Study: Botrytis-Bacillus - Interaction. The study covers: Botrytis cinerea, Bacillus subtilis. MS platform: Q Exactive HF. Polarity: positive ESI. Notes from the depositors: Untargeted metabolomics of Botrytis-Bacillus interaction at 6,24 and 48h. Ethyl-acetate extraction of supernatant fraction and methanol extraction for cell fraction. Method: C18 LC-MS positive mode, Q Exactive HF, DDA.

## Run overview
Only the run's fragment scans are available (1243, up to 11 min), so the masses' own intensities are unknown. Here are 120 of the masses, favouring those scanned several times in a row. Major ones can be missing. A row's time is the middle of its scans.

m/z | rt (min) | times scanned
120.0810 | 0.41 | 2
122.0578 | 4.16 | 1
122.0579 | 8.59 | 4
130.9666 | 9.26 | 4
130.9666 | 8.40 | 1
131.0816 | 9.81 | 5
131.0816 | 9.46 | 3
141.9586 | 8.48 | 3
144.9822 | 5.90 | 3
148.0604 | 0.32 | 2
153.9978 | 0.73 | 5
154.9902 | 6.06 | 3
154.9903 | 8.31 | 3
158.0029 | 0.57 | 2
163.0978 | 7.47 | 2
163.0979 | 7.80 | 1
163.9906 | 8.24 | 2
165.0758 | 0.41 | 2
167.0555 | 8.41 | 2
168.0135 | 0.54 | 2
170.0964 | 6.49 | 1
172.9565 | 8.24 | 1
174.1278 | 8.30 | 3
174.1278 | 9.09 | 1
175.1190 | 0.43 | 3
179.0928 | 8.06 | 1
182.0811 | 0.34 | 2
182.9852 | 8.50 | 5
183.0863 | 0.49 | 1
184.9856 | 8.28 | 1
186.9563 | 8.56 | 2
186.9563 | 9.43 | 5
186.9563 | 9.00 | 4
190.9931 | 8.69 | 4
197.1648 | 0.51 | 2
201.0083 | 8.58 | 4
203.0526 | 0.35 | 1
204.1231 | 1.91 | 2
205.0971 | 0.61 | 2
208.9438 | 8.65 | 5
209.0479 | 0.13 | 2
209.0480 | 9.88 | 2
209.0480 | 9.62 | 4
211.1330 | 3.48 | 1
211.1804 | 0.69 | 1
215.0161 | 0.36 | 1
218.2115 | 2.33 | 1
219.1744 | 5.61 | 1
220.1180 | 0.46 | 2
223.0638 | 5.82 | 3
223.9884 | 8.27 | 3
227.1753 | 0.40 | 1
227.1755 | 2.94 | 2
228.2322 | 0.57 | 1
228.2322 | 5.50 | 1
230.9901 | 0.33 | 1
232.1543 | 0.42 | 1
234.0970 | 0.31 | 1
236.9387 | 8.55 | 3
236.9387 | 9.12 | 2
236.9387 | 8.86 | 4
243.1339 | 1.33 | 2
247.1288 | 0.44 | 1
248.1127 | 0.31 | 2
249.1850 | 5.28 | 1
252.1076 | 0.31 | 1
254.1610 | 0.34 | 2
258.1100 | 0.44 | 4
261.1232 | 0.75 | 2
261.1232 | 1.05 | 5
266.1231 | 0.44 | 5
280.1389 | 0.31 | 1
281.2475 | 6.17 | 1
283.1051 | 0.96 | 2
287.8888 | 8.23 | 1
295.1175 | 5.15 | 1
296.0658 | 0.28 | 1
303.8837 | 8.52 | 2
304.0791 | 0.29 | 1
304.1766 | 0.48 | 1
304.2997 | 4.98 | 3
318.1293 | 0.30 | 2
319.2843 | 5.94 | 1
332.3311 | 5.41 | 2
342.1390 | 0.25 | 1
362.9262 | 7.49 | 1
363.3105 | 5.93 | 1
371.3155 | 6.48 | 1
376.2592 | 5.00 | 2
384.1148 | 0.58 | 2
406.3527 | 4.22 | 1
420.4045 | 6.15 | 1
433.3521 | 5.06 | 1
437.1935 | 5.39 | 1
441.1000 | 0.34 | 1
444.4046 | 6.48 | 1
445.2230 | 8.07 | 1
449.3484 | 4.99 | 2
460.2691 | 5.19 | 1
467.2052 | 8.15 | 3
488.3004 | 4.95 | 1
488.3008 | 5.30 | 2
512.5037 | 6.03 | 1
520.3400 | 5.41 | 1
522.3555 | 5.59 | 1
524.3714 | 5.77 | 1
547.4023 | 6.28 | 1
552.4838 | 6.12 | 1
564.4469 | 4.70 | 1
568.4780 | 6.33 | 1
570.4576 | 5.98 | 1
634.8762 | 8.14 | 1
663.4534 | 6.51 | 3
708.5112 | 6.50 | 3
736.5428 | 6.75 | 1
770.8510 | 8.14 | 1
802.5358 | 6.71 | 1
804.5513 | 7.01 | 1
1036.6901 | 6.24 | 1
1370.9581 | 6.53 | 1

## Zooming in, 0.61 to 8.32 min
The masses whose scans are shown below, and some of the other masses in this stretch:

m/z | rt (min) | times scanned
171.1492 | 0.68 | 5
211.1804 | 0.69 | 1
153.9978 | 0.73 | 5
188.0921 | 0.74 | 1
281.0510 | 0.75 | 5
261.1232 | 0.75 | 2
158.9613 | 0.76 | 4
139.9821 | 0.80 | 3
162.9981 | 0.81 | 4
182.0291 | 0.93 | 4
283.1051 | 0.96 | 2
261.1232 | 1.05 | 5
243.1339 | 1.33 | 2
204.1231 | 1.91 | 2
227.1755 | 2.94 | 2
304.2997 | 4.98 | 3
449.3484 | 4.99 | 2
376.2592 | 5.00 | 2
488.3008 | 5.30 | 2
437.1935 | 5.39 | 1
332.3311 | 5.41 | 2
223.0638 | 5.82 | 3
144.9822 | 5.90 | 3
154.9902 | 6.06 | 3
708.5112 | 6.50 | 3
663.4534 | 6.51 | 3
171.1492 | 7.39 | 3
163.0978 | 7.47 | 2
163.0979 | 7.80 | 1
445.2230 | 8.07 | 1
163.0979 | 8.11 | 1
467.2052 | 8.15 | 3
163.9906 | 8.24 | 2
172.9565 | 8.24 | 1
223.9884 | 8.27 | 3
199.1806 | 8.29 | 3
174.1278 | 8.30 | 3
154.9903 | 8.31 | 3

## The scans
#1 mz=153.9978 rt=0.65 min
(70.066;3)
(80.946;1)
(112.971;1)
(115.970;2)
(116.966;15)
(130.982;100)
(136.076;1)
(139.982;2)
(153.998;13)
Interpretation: Likely inorganic or metal-containing ion. Estimated probability 0.80.

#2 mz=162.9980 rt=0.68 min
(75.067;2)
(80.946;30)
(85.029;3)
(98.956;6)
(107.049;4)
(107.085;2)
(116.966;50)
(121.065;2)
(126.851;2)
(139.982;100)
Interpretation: Likely inorganic or metal-containing ion. Estimated probability 0.80.

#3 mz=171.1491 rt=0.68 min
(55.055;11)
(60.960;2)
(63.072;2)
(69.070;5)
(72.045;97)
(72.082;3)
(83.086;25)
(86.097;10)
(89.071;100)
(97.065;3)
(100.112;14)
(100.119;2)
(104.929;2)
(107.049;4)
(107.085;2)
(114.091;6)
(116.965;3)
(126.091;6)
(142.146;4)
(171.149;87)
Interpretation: Likely formula C9H18N2O ([M+H]+, ion C9H19N2O+). Estimated probability 0.88.
Assigned peaks:
- 55.055: C4H7+ (loss of C5H12N2O)
- 69.070: C5H9+ (loss of C4H10N2O)
- 72.045: C3H6NO+ (loss of C6H13N)
- 83.086: C6H11+ (loss of C3H8N2O)
- 86.097: C5H12N+ (loss of C4H7NO)
- 89.071: C3H9N2O+ (loss of C6H10)
- 100.112: C6H14N+ (loss of C3H5NO)
- 114.091: C6H12NO+ (loss of C3H7N)
- 126.091: C7H12NO+ (loss of C2H7N)
- 171.149: precursor
Candidates for C9H18N2O [M+H]+, with the chance of each:
- 3-Cyclohexyl-1,1-dimethylurea, CN(C)C(=O)NC1CCCCC1 27%
- something else 73%

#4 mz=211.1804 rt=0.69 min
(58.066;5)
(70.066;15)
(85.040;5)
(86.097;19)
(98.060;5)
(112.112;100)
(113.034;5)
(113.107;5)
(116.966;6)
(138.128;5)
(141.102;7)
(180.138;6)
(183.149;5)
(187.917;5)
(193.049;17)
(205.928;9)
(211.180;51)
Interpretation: Likely formula C12H22N2O ([M+H]+, ion C12H23N2O+). Estimated probability 0.81.
Assigned peaks:
- 58.066: C3H8N+ (loss of C9H15NO)
- 70.066: C4H8N+ (loss of C8H15NO)
- 85.040: C3H5N2O+ (loss of C9H18)
- 86.097: C5H12N+ (loss of C7H11NO)
- 98.060: C5H8NO+ (loss of C7H15N)
- 112.112: C7H14N+ (loss of C5H9NO)
- 113.107: C6H13N2+ (loss of C6H10O)
- 138.128: C9H16N+ (loss of C3H7NO)
- 141.102: C7H13N2O+ (loss of C5H10)
- 180.138: C11H18NO+ (loss of CH5N)
- 183.149: C10H19N2O+ (loss of C2H4)
- 211.180: precursor

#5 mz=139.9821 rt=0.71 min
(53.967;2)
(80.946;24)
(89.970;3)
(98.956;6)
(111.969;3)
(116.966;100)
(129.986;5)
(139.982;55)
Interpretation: Likely inorganic or metal-containing ion. Estimated probability 0.80.

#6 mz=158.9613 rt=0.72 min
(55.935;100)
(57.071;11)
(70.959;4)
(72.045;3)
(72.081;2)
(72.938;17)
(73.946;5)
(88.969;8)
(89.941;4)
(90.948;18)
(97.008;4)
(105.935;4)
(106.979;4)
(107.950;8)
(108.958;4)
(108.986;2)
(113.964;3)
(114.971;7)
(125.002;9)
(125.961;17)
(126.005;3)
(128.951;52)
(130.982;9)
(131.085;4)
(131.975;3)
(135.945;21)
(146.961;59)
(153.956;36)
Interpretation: Likely salt cluster ion. Estimated probability 0.80.

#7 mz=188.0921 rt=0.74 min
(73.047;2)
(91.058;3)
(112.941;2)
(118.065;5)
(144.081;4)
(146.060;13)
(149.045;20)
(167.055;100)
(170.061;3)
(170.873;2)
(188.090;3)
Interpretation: Likely siloxane background ion. Estimated probability 0.95.

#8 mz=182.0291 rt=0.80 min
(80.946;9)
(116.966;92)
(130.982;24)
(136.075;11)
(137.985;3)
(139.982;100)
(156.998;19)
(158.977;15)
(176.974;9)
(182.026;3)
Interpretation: Likely inorganic or metal-containing ion. Estimated probability 0.80.

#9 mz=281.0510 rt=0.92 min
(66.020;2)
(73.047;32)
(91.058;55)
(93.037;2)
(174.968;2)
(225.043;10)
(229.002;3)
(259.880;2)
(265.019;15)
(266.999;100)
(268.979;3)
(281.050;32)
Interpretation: Likely siloxane background ion. Estimated probability 0.95.

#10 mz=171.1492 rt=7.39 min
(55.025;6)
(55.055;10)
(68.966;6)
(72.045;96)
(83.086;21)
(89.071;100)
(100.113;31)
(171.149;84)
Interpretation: Likely formula C9H18N2O ([M+H]+, ion C9H19N2O+). Estimated probability 0.92.
Assigned peaks:
- 55.055: C4H7+ (loss of C5H12N2O)
- 72.045: C3H6NO+ (loss of C6H13N)
- 83.086: C6H11+ (loss of C3H8N2O)
- 89.071: C3H9N2O+ (loss of C6H10)
- 100.113: C6H14N+ (loss of C3H5NO)
- 171.149: precursor

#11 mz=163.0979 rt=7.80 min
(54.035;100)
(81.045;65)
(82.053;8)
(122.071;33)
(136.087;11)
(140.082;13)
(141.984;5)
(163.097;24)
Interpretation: Ion formula C8H11N4+; adduct and structure open. Estimated probability 1.00.
Assigned peaks:
- 54.035: C3H4N+ (loss of C5H7N3)
- 81.045: C4H5N2+ (loss of C4H6N2)
- 122.071: C6H8N3+ (loss of C2H3N)
- 136.087: C7H10N3+ (loss of HCN)
- 163.097: precursor

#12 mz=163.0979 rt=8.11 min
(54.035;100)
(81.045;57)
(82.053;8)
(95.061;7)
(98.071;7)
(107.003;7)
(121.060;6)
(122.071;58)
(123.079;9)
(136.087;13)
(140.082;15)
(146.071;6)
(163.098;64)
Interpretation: Ion formula C8H11N4+; adduct and structure open. Estimated probability 1.00.
Assigned peaks:
- 54.035: C3H4N+ (loss of C5H7N3)
- 81.045: C4H5N2+ (loss of C4H6N2)
- 95.061: C5H7N2+ (loss of C3H4N2)
- 98.071: C4H8N3+ (loss of C4H3N)
- 122.071: C6H8N3+ (loss of C2H3N)
- 136.087: C7H10N3+ (loss of HCN)
- 146.071: C8H8N3+ (loss of NH3)
- 163.098: precursor

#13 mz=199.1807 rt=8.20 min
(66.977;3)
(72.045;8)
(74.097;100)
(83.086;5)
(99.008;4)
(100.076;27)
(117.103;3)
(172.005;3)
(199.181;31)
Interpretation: Likely formula C11H22N2O ([M+H]+, ion C11H23N2O+). Estimated probability 0.95. Likely class: Organic carbonic acids and derivatives.
Assigned peaks:
- 72.045: C3H6NO+ (loss of C8H17N)
- 74.097: C4H12N+ (loss of C7H11NO)
- 83.086: C6H11+ (loss of C5H12N2O)
- 100.076: C5H10NO+ (loss of C6H13N)
- 199.181: precursor
Candidates for C11H22N2O [M+H]+, with the chance of each:
- 3-cyclohexyl-1,1-diethylurea, CCN(CC)C(=O)NC1CCCCC1 20%
- something else 80%

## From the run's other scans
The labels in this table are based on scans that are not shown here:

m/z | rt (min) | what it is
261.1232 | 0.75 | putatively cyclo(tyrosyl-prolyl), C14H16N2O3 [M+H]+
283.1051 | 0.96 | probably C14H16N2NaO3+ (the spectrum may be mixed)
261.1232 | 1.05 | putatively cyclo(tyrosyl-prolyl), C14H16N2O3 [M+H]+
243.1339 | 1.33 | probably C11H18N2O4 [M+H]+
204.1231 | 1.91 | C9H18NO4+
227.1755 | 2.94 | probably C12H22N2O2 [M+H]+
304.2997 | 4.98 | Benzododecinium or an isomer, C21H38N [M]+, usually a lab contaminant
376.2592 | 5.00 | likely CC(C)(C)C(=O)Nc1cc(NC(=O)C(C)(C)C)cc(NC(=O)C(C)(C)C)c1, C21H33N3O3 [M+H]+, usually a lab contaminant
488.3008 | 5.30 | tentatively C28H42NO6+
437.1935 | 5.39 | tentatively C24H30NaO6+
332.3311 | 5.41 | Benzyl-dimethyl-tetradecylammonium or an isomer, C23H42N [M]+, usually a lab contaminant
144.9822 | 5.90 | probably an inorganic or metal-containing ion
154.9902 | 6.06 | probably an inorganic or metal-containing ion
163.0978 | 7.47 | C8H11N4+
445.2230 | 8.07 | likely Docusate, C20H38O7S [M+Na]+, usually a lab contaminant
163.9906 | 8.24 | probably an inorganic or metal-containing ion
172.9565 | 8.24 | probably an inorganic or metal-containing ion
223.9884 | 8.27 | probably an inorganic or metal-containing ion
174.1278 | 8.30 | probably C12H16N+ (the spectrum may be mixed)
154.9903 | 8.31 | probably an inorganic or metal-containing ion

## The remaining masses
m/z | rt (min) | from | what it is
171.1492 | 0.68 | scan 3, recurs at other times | probably C9H18N2O [M+H]+ (perhaps background, or a peak's tail)
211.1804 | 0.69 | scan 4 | probably C12H22N2O [M+H]+
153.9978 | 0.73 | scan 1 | probably an inorganic or metal-containing ion
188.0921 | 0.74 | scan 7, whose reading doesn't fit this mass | unassigned
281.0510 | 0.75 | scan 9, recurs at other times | probably a siloxane background ion (perhaps background, or a peak's tail)
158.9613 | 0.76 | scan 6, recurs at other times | probably a salt cluster ion (perhaps background, or a peak's tail)
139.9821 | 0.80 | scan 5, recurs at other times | probably an inorganic or metal-containing ion (perhaps background, or a peak's tail)
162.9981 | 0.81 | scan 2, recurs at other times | probably an inorganic or metal-containing ion (perhaps background, or a peak's tail)
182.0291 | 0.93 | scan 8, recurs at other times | probably an inorganic or metal-containing ion (perhaps background, or a peak's tail)
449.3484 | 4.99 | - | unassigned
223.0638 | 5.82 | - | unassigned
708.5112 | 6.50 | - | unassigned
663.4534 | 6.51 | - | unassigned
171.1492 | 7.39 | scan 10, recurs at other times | probably C9H18N2O [M+H]+ (perhaps background, or a peak's tail)
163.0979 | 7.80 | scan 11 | C8H11N4+
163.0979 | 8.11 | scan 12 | C8H11N4+
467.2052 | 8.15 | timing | probably [M+2Na-H]+ of the molecule that gives 445.2230 (likely Docusate), usually a lab contaminant
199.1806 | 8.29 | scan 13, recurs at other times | probably C11H22N2O [M+H]+ (perhaps background, or a peak's tail)

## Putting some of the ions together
- At 8.07 min, 2 masses probably come from one molecule, likely Docusate (C20H38O7S), usually a lab contaminant: 445.2230 [M+Na]+ and 467.2052 [M+2Na-H]+.